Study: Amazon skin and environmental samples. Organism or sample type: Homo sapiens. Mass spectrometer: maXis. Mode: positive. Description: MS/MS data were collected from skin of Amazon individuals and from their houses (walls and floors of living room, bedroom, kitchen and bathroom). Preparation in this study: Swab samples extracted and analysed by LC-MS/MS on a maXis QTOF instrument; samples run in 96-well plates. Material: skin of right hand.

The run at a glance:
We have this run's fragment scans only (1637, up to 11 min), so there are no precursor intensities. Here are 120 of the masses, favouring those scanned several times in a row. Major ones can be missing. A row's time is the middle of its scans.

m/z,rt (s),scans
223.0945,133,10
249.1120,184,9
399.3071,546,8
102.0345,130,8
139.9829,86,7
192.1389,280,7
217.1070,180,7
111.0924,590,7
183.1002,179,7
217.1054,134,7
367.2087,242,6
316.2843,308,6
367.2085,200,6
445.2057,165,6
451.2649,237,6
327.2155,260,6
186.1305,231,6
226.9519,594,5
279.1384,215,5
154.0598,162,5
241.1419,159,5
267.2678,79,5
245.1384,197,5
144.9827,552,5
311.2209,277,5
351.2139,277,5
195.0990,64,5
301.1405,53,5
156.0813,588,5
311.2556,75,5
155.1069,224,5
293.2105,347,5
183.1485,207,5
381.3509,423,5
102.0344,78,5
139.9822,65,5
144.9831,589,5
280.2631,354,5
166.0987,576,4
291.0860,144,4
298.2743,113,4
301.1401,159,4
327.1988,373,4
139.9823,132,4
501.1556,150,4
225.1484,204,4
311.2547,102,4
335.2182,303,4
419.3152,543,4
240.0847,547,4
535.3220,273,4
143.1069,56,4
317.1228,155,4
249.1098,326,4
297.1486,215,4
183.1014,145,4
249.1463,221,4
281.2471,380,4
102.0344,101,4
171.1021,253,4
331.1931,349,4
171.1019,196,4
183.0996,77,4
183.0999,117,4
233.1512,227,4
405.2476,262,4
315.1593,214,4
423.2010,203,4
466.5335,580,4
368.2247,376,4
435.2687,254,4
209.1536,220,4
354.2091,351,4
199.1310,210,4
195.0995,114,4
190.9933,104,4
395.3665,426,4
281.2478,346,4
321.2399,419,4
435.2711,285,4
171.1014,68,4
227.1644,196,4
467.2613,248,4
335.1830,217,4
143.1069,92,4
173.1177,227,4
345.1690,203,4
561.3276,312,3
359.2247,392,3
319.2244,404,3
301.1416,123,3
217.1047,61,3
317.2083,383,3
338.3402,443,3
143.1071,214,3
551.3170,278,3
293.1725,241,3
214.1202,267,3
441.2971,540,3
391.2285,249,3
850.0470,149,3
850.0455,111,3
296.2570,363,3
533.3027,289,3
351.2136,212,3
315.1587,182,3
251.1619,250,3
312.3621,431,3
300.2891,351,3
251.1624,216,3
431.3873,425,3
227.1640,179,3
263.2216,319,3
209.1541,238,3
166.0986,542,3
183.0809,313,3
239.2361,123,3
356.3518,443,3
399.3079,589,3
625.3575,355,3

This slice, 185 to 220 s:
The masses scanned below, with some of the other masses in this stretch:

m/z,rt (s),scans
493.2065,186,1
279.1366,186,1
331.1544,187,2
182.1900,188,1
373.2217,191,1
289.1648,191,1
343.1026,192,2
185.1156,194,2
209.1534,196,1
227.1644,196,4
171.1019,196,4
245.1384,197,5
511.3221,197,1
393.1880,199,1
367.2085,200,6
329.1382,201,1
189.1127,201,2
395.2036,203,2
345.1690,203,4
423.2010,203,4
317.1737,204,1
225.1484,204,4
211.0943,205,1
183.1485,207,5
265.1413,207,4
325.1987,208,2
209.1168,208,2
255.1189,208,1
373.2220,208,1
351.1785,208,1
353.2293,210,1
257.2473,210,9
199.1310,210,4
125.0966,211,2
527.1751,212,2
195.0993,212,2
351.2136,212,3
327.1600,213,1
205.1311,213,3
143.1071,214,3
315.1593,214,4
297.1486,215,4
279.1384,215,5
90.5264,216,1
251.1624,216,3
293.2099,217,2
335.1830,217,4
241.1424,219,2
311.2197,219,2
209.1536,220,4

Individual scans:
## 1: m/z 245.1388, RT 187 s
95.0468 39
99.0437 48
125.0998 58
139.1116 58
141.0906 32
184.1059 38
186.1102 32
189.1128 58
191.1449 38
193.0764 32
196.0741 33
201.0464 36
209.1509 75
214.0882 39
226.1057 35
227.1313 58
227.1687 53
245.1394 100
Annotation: Tentative composition C12H21O5+. This scan alone may not settle the call. Some main peaks are unassigned, so the spectrum may be mixed.

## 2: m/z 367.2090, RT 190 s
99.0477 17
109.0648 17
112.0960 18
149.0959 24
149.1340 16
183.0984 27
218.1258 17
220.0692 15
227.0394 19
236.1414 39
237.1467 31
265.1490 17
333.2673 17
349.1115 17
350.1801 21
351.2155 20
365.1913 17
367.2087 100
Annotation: Tentative composition C18H32NaO6+. The call may need more than this one scan.

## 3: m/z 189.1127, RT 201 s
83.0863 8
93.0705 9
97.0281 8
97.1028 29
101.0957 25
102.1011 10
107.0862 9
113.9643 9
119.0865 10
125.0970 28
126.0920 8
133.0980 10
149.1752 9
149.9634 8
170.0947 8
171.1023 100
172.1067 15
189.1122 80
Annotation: The ion is C9H17O4+. Confidence 1.00.
Peak assignments:
- 189.1122 = C9H17O4+ (precursor)
- 171.1023 = C9H15O3+ (loss of H2O)
- 125.0970 = C8H13O+ (loss of CH2O2 + H2O)
- 107.0862 = C8H11+
- 101.0957 = C6H13O+ (loss of C3H4O3)
- 97.0281 = C5H5O2+
- 93.0705 = C7H9+
- 83.0863 = C6H11+ (loss of C3H6O4)
Chance of each structure for C9H16O4 [M+H]+:
- Azelaic acid, O=C(O)CCCCCCCC(=O)O: 32%
- none of these: 68%

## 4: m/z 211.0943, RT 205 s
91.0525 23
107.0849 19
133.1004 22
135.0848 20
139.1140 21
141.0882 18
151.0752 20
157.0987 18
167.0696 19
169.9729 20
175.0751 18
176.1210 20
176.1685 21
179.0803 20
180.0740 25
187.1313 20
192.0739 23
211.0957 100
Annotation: Tentative composition C9H16NaO4+.

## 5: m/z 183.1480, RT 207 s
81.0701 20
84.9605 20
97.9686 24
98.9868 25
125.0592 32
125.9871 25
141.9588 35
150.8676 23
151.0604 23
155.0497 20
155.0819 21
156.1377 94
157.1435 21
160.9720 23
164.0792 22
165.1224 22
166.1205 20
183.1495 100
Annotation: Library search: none. No formula scored well. Losses from the precursor: NH3 to 166.1205, HCN to 156.1377. Small ions: 81.0701 C6H9+.

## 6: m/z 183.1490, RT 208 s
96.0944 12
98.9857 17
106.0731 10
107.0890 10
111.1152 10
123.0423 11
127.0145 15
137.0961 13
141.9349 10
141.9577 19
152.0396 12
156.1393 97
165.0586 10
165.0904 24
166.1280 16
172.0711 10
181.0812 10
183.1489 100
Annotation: Tentative composition C10H19N2O+. This scan alone may not settle the call.

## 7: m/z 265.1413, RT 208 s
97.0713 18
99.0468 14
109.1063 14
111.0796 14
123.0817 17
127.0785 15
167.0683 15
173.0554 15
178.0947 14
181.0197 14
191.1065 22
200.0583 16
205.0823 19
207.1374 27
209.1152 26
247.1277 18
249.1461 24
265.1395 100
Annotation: Tentative composition C13H22NaO4+.

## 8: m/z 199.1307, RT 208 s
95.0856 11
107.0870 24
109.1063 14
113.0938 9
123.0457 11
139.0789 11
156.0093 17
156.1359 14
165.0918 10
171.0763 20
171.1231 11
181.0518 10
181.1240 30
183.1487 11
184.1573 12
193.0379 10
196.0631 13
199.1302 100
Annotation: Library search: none. No formula scored well.

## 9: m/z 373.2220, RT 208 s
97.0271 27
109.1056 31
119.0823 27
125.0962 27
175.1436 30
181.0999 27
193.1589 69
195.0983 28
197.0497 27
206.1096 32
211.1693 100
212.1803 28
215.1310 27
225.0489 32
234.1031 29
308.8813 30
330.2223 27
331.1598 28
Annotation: Likely formula C19H32O7 ([M+H]+, ion C19H33O7+). Some main peaks are unassigned, so the spectrum may be mixed.

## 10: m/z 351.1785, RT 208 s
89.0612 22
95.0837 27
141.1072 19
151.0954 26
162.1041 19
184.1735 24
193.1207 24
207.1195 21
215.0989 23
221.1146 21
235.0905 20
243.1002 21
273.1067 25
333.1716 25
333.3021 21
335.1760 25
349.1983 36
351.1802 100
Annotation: Tentative composition C17H28NaO6+. The call may need more than this one scan.

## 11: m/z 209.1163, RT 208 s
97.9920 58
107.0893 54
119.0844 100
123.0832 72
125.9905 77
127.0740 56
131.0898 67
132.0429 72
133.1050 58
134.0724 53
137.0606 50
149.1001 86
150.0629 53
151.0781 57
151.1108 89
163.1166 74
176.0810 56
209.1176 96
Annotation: The ion is C12H17O3+. This scan alone may not settle the call. Some main peaks are unassigned, so the spectrum may be mixed.

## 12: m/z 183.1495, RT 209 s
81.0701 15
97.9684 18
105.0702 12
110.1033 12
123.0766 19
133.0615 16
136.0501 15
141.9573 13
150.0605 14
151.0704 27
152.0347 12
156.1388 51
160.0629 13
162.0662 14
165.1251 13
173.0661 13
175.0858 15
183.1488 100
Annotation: Tentative composition C10H19N2O+. This scan alone may not settle the call. Some main peaks are unassigned, so the spectrum may be mixed.

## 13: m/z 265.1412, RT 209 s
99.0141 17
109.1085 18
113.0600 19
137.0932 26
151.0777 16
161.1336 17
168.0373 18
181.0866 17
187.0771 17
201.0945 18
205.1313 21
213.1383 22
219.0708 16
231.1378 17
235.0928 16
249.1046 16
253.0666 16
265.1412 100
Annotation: The ion is C13H22NaO4+. Another ion of the same compound would help confirm this. Some main peaks are unassigned, so the spectrum may be mixed.

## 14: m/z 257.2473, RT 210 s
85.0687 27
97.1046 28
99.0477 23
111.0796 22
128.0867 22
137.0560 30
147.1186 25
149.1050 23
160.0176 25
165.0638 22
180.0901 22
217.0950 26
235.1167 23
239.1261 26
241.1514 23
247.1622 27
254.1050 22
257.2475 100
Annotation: Tentative composition C16H33O2+. Some main peaks are unassigned, so the spectrum may be mixed.

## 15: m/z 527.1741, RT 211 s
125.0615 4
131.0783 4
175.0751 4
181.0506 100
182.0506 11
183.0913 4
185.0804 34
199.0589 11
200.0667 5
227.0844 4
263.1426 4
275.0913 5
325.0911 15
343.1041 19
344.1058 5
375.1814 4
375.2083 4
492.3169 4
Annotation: Tentative composition C24H31O13+. Confidence 0.57.
Peak assignments:
- 343.1041 = C15H19O9+ (loss of C9H12O4)
- 325.0911 = C15H17O8+
- 275.0913 = C15H15O5+
- 227.0844 = C18H11+
- 199.0589 = C9H11O5+
- 185.0804 = C9H13O4+
- 181.0506 = C9H9O4+
- 175.0751 = C11H11O2+
Chance of each structure for C24H30O13 [M+H]+:
- COc1cc(C(=O)OCC2OC(Oc3cc(OC)c(OC)c(OC)c3)C(O)C(O)C2O)cc(OC)c1O: 15%
- none of these: 85%

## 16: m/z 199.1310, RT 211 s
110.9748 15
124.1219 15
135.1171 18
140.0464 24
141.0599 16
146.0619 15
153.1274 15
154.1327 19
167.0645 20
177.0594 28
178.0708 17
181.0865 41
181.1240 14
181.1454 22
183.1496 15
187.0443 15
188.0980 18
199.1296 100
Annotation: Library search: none. No formula scored well.

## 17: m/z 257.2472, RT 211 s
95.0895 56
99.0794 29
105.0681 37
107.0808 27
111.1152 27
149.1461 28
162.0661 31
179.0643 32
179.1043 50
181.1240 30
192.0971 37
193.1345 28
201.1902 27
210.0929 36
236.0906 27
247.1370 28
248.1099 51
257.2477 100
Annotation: Tentative composition C16H33O2+. Some main peaks are unassigned, so the spectrum may be mixed.

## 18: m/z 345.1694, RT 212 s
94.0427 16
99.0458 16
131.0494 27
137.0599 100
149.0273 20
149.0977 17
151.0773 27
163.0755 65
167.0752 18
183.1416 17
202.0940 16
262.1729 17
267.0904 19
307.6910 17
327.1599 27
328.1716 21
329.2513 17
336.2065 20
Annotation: Likely formula C20H24O5 ([M+H]+, ion C20H25O5+). Some main peaks are unassigned, so the spectrum may be mixed.

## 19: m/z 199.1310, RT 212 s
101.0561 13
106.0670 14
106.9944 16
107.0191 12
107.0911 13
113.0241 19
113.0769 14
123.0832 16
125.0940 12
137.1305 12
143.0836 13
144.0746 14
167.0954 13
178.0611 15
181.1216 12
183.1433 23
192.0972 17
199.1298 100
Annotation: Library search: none. No formula scored well.

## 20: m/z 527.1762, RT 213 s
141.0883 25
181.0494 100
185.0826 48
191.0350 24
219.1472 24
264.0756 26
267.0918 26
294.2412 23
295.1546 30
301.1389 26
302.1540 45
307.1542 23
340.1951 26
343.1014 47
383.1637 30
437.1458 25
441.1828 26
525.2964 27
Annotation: The ion is C24H31O13+. This scan alone may not settle the call.

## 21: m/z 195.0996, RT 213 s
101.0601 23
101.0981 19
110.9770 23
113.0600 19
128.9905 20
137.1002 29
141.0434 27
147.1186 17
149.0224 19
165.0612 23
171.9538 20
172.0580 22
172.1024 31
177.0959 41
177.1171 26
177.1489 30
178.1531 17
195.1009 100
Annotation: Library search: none. No formula scored well. Small ions: 113.0600 C6H9O2+, 101.0601 C5H9O2+.

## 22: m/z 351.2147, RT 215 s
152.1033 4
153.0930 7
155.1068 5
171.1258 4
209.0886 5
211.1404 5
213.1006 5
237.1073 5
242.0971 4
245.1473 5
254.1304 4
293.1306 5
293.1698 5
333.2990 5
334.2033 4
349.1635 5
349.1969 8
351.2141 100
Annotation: Tentative composition C20H31O5+. This scan alone may not settle the call.

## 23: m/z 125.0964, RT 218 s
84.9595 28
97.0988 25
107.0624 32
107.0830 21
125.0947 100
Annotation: The ion is C8H13O+. This scan alone may not settle the call.

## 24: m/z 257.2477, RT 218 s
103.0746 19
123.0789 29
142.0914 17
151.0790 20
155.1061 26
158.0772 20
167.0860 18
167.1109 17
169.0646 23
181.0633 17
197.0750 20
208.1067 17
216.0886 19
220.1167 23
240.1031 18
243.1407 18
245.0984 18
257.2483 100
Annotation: Tentative composition C16H33O2+. Some main peaks are unassigned, so the spectrum may be mixed.

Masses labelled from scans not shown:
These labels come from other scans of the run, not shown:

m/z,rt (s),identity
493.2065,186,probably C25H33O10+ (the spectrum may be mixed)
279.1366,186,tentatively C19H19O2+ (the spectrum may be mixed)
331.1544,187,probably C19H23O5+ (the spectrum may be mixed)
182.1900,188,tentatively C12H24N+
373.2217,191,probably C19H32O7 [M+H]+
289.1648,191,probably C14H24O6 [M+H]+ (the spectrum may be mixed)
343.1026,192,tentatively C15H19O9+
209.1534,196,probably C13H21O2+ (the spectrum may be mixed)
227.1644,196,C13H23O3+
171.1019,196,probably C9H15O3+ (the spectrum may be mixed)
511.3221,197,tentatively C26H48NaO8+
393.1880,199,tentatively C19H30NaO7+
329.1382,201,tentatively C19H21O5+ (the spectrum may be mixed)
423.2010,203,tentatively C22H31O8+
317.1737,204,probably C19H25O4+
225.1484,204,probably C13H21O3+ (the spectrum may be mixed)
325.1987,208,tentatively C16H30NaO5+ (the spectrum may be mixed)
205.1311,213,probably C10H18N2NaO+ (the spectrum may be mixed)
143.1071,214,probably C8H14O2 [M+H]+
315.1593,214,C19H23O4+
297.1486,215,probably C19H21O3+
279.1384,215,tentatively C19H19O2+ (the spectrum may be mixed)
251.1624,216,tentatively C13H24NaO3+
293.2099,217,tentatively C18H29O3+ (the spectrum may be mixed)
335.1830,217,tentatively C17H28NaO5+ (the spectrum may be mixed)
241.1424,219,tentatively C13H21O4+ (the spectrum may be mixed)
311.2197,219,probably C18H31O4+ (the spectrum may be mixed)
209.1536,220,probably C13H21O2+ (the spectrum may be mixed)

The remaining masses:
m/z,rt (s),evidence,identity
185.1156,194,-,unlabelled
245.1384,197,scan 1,tentatively C12H21O5+ (the spectrum may be mixed)
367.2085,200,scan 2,tentatively C18H32NaO6+
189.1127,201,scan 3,C9H17O4+
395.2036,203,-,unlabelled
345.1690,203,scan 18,probably C20H24O5 [M+H]+ (the spectrum may be mixed)
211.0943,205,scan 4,tentatively C9H16NaO4+
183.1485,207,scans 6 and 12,tentatively C10H19N2O+
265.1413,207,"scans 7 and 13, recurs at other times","tentatively C13H22NaO4+ (perhaps background, or a peak's tail)"
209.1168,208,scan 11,probably C12H17O3+ (the spectrum may be mixed)
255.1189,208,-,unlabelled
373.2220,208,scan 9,probably C19H32O7 [M+H]+ (the spectrum may be mixed)
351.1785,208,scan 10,tentatively C17H28NaO6+
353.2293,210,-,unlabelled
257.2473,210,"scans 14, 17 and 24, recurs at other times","tentatively C16H33O2+ (the spectrum may be mixed) (perhaps background, or a peak's tail)"
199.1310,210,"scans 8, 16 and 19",unlabelled
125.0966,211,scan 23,probably C8H13O+
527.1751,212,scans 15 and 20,tentatively C24H31O13+
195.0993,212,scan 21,unlabelled
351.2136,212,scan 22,tentatively C20H31O5+
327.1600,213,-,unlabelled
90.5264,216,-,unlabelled